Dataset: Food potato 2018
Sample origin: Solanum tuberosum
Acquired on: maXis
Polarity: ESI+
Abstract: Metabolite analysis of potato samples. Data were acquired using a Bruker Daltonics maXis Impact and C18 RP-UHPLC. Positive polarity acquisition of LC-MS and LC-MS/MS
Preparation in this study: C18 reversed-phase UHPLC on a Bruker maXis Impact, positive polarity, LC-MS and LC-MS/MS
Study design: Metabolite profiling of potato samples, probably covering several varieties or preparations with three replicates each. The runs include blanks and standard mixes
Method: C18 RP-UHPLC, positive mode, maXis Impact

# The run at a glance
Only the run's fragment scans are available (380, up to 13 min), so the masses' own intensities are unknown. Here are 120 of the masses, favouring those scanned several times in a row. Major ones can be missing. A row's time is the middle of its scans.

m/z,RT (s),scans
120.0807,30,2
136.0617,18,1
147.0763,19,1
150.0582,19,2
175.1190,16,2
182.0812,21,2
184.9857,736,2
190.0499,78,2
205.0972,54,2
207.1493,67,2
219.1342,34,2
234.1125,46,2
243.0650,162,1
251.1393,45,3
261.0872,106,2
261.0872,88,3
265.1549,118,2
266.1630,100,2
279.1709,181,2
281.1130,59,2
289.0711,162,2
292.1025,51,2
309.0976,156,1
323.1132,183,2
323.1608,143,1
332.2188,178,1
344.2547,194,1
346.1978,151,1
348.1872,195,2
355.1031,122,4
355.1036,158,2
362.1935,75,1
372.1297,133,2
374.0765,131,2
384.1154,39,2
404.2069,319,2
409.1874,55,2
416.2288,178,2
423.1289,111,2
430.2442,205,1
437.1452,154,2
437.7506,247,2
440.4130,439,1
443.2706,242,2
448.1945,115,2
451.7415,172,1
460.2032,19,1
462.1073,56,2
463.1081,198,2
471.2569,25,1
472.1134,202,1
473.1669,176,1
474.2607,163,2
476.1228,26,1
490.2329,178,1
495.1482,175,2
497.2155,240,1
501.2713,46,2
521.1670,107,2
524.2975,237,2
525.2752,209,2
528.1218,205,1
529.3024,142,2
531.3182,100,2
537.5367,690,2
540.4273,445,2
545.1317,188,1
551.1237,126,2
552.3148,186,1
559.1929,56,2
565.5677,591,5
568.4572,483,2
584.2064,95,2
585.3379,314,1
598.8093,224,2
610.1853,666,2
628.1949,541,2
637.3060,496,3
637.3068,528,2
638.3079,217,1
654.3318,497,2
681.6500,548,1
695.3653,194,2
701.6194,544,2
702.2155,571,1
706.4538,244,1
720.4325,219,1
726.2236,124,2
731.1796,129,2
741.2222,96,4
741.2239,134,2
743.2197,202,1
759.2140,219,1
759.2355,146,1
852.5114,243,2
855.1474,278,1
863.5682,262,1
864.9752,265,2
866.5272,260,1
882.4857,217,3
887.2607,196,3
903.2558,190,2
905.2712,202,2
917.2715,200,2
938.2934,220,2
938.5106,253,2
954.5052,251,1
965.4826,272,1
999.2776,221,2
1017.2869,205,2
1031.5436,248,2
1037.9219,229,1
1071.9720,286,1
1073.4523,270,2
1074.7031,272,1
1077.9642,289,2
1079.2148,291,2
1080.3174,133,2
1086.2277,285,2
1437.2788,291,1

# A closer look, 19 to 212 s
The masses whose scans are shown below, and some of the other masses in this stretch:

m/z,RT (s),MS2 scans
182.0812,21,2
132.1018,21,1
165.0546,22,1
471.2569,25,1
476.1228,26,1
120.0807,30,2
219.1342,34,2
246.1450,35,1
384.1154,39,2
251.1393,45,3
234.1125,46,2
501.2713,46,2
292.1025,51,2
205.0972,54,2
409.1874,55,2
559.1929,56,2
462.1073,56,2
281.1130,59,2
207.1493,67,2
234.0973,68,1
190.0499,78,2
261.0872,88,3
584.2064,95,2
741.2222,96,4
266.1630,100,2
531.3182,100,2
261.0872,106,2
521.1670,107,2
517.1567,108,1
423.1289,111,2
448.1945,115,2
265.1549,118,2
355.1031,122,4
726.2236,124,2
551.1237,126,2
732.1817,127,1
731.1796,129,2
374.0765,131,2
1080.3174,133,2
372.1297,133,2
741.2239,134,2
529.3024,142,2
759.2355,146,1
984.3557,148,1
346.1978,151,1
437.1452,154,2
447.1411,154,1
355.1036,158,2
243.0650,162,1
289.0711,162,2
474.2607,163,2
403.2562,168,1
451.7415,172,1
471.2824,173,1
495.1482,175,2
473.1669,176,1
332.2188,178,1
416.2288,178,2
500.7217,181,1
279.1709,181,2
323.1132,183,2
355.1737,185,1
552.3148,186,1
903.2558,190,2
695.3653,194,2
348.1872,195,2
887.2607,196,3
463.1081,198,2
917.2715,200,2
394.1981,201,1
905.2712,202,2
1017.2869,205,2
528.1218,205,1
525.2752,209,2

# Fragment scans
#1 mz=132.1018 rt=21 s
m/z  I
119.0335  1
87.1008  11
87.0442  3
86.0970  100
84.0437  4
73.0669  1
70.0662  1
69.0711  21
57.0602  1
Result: Tentatively Leucine, CC(C)CC(N)C(=O)O or a related isomer (C6H13NO2, [M+H]+). Estimated probability 0.62. Likely class: Carboxylic acids and derivatives.
Annotated peaks:
- m/z 84.0437 C4H6NO+
- m/z 86.0970 C5H12N+ loss of CH2O2

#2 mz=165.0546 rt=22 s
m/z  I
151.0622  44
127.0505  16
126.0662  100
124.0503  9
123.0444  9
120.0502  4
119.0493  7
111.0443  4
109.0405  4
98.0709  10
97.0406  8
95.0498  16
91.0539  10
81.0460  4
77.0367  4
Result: Ion formula C9H9O3+; adduct and structure open. Much of the strong signal is not assigned to this ion.

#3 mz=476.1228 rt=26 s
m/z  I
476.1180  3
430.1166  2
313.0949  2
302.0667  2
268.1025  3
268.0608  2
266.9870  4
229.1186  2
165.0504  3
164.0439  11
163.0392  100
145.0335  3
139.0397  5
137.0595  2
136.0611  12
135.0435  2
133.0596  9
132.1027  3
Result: Ion formula probably C19H26NO11S+. Estimated probability 0.86.
Annotated peaks:
- m/z 136.0611 C4H10NO4+
- m/z 139.0397 C7H7O3+
- m/z 163.0392 C9H7O3+
- m/z 476.1180 precursor

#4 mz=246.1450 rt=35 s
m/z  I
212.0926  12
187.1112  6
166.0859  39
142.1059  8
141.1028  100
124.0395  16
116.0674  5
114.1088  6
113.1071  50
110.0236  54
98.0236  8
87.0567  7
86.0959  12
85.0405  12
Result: Tentatively Asn-Leu, CC(C)CC(NC(=O)C(N)CC(N)=O)C(=O)O or a related isomer (C10H19N3O4, [M+H]+). Estimated probability 0.65. Likely class: Carboxylic acids and derivatives.
Annotated peaks:
- m/z 85.0405 C3H5N2O+
- m/z 86.0959 C5H12N+
- m/z 98.0236 C4H4NO2+
- m/z 110.0236 C5H4NO2+
- m/z 113.1071 C6H13N2+
- m/z 124.0395 C6H6NO2+
- m/z 141.1028 C7H13N2O+
- m/z 166.0859 C9H12NO2+

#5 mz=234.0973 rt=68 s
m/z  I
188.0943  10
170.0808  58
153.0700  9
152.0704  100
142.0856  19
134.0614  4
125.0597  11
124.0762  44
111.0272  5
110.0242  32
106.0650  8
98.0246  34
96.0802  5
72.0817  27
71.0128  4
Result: [M+H]+ of C9H15NO6; best candidate, uncertain: CC(C)C(NC(=O)C(O)CC(=O)O)C(=O)O. Estimated probability 0.68. Likely class: Carboxylic acids and derivatives.
Annotated peaks:
- m/z 72.0817 C4H10N+
- m/z 96.0802 C6H10N+
- m/z 106.0650 C7H8N+
- m/z 110.0242 C5H4NO2+
- m/z 124.0762 C7H10NO+
- m/z 125.0597 C7H9O2+
- m/z 142.0856 C7H12NO2+ loss of C2H4O4
- m/z 152.0704 C8H10NO2+
- m/z 170.0808 C8H12NO3+ loss of CH2O2 + H2O
Structure candidates for C9H15NO6 [M+H]+, most likely first:
- CC(C)C(NC(=O)C(O)CC(=O)O)C(=O)O, p=0.68
- CC(C)C(O)C1(C(=O)O)NC(=O)C(O)C1O, p=0.05
- CC(C)C(NC(=O)CC(O)C(=O)O)C(=O)O, p=0.04
- none of these, p=0.23

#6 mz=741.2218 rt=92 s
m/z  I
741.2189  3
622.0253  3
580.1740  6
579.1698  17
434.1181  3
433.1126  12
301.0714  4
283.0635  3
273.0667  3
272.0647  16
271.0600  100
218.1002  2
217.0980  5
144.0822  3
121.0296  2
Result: Losses from the precursor: C6H10O5 to 579.1698. Formula: undetermined. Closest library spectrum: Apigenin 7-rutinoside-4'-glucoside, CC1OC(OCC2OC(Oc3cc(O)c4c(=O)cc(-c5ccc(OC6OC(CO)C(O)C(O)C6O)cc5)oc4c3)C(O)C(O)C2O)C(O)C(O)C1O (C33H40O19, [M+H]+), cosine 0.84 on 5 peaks; too weak to name it.

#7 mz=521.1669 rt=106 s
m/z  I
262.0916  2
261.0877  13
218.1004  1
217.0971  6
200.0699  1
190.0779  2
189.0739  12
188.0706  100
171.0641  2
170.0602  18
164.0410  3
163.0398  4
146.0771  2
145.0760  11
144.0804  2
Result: Ion formula probably C26H25N4O8+. Estimated probability 0.80.
Annotated peaks:
- m/z 145.0760 C9H9N2+
- m/z 170.0602 C11H8NO+
- m/z 188.0706 C11H10NO2+
- m/z 217.0971 C12H13N2O2+
- m/z 261.0877 C13H13N2O4+

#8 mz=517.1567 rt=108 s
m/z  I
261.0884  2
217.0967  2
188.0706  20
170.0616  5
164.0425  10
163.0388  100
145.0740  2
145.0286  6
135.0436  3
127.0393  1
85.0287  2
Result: Tentatively O=C(C=Cc1ccc(OC2OC(CO)C(O)C(O)C2O)c(O)c1)OC1CC(O)(C(=O)O)CC(O)C1O or a related isomer (C22H28O14, [M+H]+). Estimated probability 0.52.
Annotated peaks:
- m/z 145.0286 C9H5O2+
- m/z 163.0388 C9H7O3+
Structure candidates for C22H28O14 [M+H]+, most likely first:
- O=C(C=Cc1ccc(OC2OC(CO)C(O)C(O)C2O)c(O)c1)OC1CC(O)(C(=O)O)CC(O)C1O, p=0.12
- 4-O-(4-O-glucopyranosylcaffeoyl)quinic acid, O=C(C=Cc1ccc(OC2OC(CO)C(O)C(O)C2O)c(O)c1)OC1C(O)CC(O)(C(=O)O)CC1O, p=0.06
- none of these, p=0.82

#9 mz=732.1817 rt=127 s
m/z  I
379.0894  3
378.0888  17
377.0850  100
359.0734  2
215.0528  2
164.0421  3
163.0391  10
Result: Ion formula probably C32H36NaO18+. The selected precursor is its M+1 isotope peak. Estimated probability 0.87.

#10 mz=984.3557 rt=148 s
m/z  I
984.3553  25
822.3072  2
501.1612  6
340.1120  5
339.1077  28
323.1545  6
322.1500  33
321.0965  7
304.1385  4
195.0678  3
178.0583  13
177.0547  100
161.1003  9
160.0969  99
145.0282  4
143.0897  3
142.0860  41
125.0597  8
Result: By mass alone: 160.0969 C7H14NO3+, 125.0597 C7H9O2+. Formula: undetermined. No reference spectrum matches.

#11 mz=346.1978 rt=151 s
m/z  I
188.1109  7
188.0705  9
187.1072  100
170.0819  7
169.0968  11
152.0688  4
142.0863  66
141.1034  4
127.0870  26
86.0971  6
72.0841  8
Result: Tentatively Asp-Val-Leu, CC(C)CC(NC(=O)C(NC(=O)C(N)CC(=O)O)C(C)C)C(=O)O or a related isomer (C15H27N3O6, [M+H]+). Estimated probability 0.51. Likely class: Polypeptides.
Annotated peaks:
- m/z 86.0971 C5H12N+
- m/z 127.0870 C6H11N2O+
- m/z 142.0863 C7H12NO2+
- m/z 169.0968 C8H13N2O2+
- m/z 170.0819 C8H12NO3+
- m/z 187.1072 C8H15N2O3+
- m/z 188.0705 C11H10NO2+
Structure candidates for C15H27N3O6 [M+H]+, most likely first:
- Asp-Val-Leu, CC(C)CC(NC(=O)C(NC(=O)C(N)CC(=O)O)C(C)C)C(=O)O, p=0.18
- Asp-Val-Ile, CCC(C)C(NC(=O)C(NC(=O)C(N)CC(=O)O)C(C)C)C(=O)O, p=0.08
- none of these, p=0.74

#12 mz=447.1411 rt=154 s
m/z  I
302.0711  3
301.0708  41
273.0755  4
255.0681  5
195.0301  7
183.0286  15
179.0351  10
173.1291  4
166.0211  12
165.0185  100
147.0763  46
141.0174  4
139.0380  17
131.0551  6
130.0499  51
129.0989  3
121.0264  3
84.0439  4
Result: By mass alone: 147.0763 C5H11N2O3+, 130.0499 C5H8NO3+. Ranked ion formulas (unconfirmed): C22H19N6O5+ 0.11. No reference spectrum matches.

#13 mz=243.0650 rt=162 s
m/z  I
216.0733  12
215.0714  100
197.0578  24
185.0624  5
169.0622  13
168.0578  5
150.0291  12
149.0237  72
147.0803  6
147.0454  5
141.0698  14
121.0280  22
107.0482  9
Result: Ion formula probably C14H11O4+. Possibly formed in the source.

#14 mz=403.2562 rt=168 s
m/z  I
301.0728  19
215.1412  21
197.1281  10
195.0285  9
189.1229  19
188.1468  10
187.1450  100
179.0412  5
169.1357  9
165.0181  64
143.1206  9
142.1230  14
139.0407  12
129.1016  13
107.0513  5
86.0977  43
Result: Ion C18H35N4O6+, likely [M+H]+ of C18H34N4O6; structure open.

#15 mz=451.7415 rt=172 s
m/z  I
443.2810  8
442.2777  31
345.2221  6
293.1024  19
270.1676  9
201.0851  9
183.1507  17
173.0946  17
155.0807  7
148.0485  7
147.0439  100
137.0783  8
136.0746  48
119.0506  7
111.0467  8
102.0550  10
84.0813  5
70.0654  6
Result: By mass alone: 102.0550 C4H8NO2+, 84.0813 C5H10N+, 70.0654 C4H8N+. Formula: undetermined. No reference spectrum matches.

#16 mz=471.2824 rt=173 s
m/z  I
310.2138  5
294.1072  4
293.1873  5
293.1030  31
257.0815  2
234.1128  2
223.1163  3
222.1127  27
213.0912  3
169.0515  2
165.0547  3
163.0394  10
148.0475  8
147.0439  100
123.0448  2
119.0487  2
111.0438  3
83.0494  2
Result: Ion C22H39N4O7+, likely [M+H]+ of C22H38N4O7; structure open. This scan alone may not settle the call. Estimated probability 0.87.
Annotated peaks:
- m/z 147.0439 C9H7O2+
- m/z 163.0394 C9H7O3+
- m/z 222.1127 C12H16NO3+
- m/z 293.1873 C16H25N2O3+

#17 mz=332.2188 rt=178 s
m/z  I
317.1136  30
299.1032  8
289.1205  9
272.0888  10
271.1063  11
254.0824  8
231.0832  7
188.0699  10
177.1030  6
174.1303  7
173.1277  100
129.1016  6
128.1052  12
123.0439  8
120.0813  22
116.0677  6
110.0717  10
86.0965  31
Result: Ion formula probably C15H30N3O5+. Estimated probability 0.56.
Annotated peaks:
- m/z 86.0965 C5H12N+
- m/z 110.0717 C5H8N3+
- m/z 120.0813 C8H10N+
- m/z 123.0439 C7H7O2+
- m/z 129.1016 C6H13N2O+
- m/z 173.1277 C8H17N2O2+
- m/z 177.1030 C10H13N2O+
Structure candidates for C15H29N3O5 [M+H]+, most likely first:
- Ser-Leu-Leu, CC(C)CC(NC(=O)C(CC(C)C)NC(=O)C(N)CO)C(=O)O, p=0.15
- Ser-Ile-Ile, CCC(C)C(NC(=O)C(NC(=O)C(N)CO)C(C)CC)C(=O)O, p=0.10
- Ser-Ile-Leu, CCC(C)C(NC(=O)C(N)CO)C(=O)NC(CC(C)C)C(=O)O, p=0.10
- Thr-Val-Leu, CC(C)CC(NC(=O)C(NC(=O)C(N)C(C)O)C(C)C)C(=O)O, p=0.06
- Ser-Leu-Ile, CCC(C)C(NC(=O)C(CC(C)C)NC(=O)C(N)CO)C(=O)O, p=0.04
- none of these, p=0.55

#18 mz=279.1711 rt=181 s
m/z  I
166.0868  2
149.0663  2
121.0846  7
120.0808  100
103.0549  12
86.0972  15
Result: Tentatively H-Phe-Leu-OH, CC(C)CC(NC(=O)C(N)Cc1ccccc1)C(=O)O or a related isomer (C15H22N2O3, [M+H]+). Estimated probability 0.55. Likely class: Carboxylic acids and derivatives.
Annotated peaks:
- m/z 86.0972 C5H12N+
- m/z 103.0549 C8H7+
- m/z 120.0808 C8H10N+

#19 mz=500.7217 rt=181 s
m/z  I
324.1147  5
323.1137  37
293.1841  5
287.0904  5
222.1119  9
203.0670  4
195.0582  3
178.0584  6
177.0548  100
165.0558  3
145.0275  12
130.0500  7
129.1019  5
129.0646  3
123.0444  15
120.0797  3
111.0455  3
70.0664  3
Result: By mass alone: 130.0500 C5H8NO3+, 123.0444 C7H7O2+. Formula: undetermined. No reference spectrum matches.

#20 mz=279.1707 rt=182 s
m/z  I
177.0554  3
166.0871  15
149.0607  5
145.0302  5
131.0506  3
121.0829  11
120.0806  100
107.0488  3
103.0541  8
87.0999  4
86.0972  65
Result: Tentatively H-Phe-Leu-OH, CC(C)CC(NC(=O)C(N)Cc1ccccc1)C(=O)O or a related isomer (C15H22N2O3, [M+H]+). Estimated probability 0.54. Likely class: Carboxylic acids and derivatives.
Annotated peaks:
- m/z 86.0972 C5H12N+
- m/z 103.0541 C8H7+
- m/z 120.0806 C8H10N+
- m/z 166.0871 C9H12NO2+

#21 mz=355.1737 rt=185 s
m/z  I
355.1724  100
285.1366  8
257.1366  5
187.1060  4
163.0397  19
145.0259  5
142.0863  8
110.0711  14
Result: By mass alone: 142.0863 C7H12NO2+, 110.0711 C5H8N3+. Possible markers: 110.0711 (histidine immonium). Formula: undetermined. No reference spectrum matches.

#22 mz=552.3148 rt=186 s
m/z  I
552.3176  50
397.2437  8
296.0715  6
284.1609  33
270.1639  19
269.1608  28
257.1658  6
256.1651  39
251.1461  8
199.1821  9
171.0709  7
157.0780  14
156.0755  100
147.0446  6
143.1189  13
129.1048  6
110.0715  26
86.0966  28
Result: Ion C25H42N7O7+, likely [M+H]+ of C25H41N7O7; structure open. Estimated probability 0.88. Likely class: Polypeptides.
Annotated peaks:
- m/z 86.0966 C5H12N+
- m/z 110.0715 C5H8N3+
- m/z 147.0446 C9H7O2+
- m/z 251.1461 C7H19N6O4+
- m/z 256.1651 C12H22N3O3+
- m/z 269.1608 C12H21N4O3+
- m/z 397.2437 C19H33N4O5+
- m/z 552.3176 precursor

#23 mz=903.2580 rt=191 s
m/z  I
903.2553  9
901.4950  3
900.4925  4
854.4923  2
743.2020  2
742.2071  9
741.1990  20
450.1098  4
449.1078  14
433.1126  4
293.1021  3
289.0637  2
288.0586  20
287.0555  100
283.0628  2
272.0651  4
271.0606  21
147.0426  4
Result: Tentatively Cyanidin-3-(p-coumaroyl)-rutinoside-5-glucoside, CC1OC(OCC2OC(Oc3cc4c(OC5OC(CO)C(O)C(O)C5O)cc(O)cc4[o+]c3-c3ccc(O)c(O)c3)C(O)C(O)C2O)C(O)C(O)C1OC(=O)C=Cc1ccc(O)cc1 or a related isomer (C42H47O22, [M]+). Estimated probability 0.51. Likely class: Flavonoids.
Annotated peaks:
- m/z 271.0606 C15H11O5+
- m/z 287.0555 C15H11O6+
- m/z 449.1078 C21H21O11+
- m/z 741.1990 C36H37O17+
- m/z 903.2553 precursor
Structure candidates for C42H47O22 [M]+, most likely first:
- Cyanidin-3-(p-coumaroyl)-rutinoside-5-glucoside, CC1OC(OCC2OC(Oc3cc4c(OC5OC(CO)C(O)C(O)C5O)cc(O)cc4[o+]c3-c3ccc(O)c(O)c3)C(O)C(O)C2O)C(O)C(O)C1OC(=O)C=Cc1ccc(O)cc1, p=0.10
- none of these, p=0.90

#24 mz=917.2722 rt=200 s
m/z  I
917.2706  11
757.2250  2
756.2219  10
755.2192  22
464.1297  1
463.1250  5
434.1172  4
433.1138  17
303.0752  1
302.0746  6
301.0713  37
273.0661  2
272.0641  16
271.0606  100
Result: Ion C43H49O22+, likely [M]+ of C43H49O22; structure open. Estimated probability 0.86. Likely class: Flavonoids.
Annotated peaks:
- m/z 271.0606 C15H11O5+
- m/z 301.0713 C16H13O6+
- m/z 433.1138 C21H21O10+
- m/z 463.1250 C22H23O11+
- m/z 755.2192 C37H39O17+
- m/z 917.2706 precursor
Structure candidates for C43H49O22 [M]+, most likely first:
- Pelargonidin 3-(4'''-feruloylrutinoside)-5-glucoside, COc1cc(C=CC(=O)OC2C(C)OC(OCC3OC(Oc4cc5c(OC6OC(CO)C(O)C(O)C6O)cc(O)cc5[o+]c4-c4ccc(O)cc4)C(O)C(O)C3O)C(O)C2O)ccc1O, p=0.27
- none of these, p=0.73

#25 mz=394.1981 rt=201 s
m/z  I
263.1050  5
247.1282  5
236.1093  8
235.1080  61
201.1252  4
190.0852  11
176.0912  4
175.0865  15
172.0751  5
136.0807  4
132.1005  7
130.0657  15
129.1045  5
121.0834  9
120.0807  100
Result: Ion C19H28N3O6+, likely [M+H]+ of C19H27N3O6; structure open. Estimated probability 0.97. Likely class: Polypeptides.
Annotated peaks:
- m/z 120.0807 C8H10N+
- m/z 130.0657 C9H8N+
- m/z 172.0751 C11H10NO+
- m/z 175.0865 C10H11N2O+
- m/z 190.0852 C11H12NO2+
- m/z 235.1080 C12H15N2O3+
- m/z 247.1282 C10H19N2O5+

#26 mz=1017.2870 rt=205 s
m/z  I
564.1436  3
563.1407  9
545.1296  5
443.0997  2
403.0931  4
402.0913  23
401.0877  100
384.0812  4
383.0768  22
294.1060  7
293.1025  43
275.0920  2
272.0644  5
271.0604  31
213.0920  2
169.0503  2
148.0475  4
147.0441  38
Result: Ion formula probably C47H53O25+. Estimated probability 0.66.
Annotated peaks:
- m/z 147.0441 C9H7O2+
- m/z 271.0604 C15H11O5+
- m/z 293.1025 C15H17O6+
- m/z 383.0768 C20H15O8+
- m/z 401.0877 C20H17O9+
- m/z 563.1407 C26H27O14+

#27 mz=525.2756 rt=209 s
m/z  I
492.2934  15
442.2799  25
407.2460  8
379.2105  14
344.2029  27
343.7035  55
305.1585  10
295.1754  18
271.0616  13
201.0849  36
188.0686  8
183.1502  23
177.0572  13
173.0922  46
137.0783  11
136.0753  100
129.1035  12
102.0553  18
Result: By mass alone: 173.0922 C7H13N2O3+, 102.0553 C4H8NO2+. Formula: undetermined. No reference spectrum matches.

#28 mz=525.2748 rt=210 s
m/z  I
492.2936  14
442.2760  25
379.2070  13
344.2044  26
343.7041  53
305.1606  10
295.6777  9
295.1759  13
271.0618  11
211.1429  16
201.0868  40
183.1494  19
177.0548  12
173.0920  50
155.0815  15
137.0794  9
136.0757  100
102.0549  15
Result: By mass alone: 173.0920 C7H13N2O3+, 155.0815 C7H11N2O2+, 136.0757 C8H10NO+, 102.0549 C4H8NO2+. Possible markers: 136.0757 (tyrosine immonium). Formula: undetermined. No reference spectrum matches.

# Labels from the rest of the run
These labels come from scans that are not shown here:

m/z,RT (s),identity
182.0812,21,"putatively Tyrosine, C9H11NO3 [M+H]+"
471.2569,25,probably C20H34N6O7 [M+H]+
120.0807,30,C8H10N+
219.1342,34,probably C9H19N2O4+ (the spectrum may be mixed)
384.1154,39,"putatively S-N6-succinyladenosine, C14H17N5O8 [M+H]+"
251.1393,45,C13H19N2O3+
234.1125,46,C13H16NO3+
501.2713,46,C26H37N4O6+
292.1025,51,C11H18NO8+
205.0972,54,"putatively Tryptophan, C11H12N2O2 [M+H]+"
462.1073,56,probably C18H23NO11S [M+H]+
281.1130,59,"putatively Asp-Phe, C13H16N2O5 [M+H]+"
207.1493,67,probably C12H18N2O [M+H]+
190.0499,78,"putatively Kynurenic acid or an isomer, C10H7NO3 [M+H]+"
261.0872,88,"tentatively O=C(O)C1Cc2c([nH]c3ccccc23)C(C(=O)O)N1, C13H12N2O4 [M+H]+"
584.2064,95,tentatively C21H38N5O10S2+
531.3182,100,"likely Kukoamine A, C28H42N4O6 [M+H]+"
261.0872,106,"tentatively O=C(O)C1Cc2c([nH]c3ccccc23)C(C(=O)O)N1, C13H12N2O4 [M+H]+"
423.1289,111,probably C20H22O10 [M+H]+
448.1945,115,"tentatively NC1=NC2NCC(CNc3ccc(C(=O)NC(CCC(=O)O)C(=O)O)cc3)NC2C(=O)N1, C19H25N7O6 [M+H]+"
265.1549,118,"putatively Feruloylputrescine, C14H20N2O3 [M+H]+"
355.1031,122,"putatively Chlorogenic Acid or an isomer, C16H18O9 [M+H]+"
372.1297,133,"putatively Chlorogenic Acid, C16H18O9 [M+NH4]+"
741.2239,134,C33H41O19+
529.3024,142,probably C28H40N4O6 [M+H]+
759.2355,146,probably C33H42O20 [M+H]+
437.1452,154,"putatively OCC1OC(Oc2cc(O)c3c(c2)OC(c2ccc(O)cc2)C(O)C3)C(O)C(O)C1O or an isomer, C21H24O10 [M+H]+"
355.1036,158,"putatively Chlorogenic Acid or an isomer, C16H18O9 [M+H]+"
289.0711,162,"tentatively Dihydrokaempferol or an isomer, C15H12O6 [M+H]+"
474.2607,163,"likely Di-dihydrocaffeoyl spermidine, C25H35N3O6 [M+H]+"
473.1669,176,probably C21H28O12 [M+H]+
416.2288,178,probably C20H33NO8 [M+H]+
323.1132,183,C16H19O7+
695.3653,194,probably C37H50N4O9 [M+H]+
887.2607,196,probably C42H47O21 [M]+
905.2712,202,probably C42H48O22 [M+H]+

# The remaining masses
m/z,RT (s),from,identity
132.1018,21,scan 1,"tentatively Leucine or an isomer, C6H13NO2 [M+H]+"
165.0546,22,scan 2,probably C9H9O3+ (the spectrum may be mixed)
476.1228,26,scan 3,tentatively C19H26NO11S+
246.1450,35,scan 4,"tentatively Asn-Leu or an isomer, C10H19N3O4 [M+H]+"
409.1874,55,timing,probably [2M+H]+ of the molecule that gives 205.0972 (putatively Tryptophan)
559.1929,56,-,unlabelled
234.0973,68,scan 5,"tentatively CC(C)C(NC(=O)C(O)CC(=O)O)C(=O)O, C9H15NO6 [M+H]+"
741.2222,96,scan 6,unlabelled
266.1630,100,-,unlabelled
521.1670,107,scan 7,tentatively C26H25N4O8+
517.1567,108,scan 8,"tentatively O=C(C=Cc1ccc(OC2OC(CO)C(O)C(O)C2O)c(O)c1)OC1CC(O)(C(=O)O)CC(O)C1O or an isomer, C22H28O14 [M+H]+"
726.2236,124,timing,probably [2M+NH4]+ of the molecule that gives 355.1031 (putatively Chlorogenic Acid or an isomer)
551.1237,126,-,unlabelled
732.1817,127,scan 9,perhaps an isotope peak of C32H36NaO18+
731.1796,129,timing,probably [2M+Na]+ of the molecule that gives 372.1297 (putatively Chlorogenic Acid)
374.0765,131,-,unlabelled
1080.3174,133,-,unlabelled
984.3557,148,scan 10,unlabelled
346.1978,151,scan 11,"tentatively Asp-Val-Leu or an isomer, C15H27N3O6 [M+H]+"
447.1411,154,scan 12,unlabelled
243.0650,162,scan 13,tentatively C14H11O4+
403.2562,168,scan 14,probably C18H34N4O6 [M+H]+
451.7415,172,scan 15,unlabelled
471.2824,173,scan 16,probably C22H38N4O7 [M+H]+
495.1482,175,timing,probably [M+Na]+ of the molecule that gives 473.1669 (C21H28O12)
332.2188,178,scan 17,tentatively C15H30N3O5+
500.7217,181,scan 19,unlabelled
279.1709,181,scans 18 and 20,"tentatively H-Phe-Leu-OH or an isomer, C15H22N2O3 [M+H]+"
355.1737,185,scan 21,unlabelled
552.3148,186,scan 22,probably C25H41N7O7 [M+H]+
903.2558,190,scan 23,"tentatively Cyanidin-3-(p-coumaroyl)-rutinoside-5-glucoside or an isomer, C42H47O22 [M]+"
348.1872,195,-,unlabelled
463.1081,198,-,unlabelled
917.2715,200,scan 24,probably C43H49O22 [M]+
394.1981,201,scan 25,probably C19H27N3O6 [M+H]+
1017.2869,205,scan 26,tentatively C47H53O25+
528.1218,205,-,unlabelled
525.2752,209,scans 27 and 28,unlabelled

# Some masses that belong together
- At 54 s, 2 masses probably come from one molecule, putatively Tryptophan (C11H12N2O2): 205.0972 [M+H]+ and 409.1874 [2M+H]+.
- At 122 s, 2 masses probably come from one molecule, putatively Chlorogenic Acid or an isomer (C16H18O9): 355.1031 [M+H]+ and 726.2236 [2M+NH4]+.
- At 133 s, 2 masses probably come from one molecule, putatively Chlorogenic Acid (C16H18O9): 372.1297 [M+NH4]+ and 731.1796 [2M+Na]+.
- At 176 s, 2 masses probably come from one molecule, C21H28O12: 473.1669 [M+H]+ and 495.1482 [M+Na]+.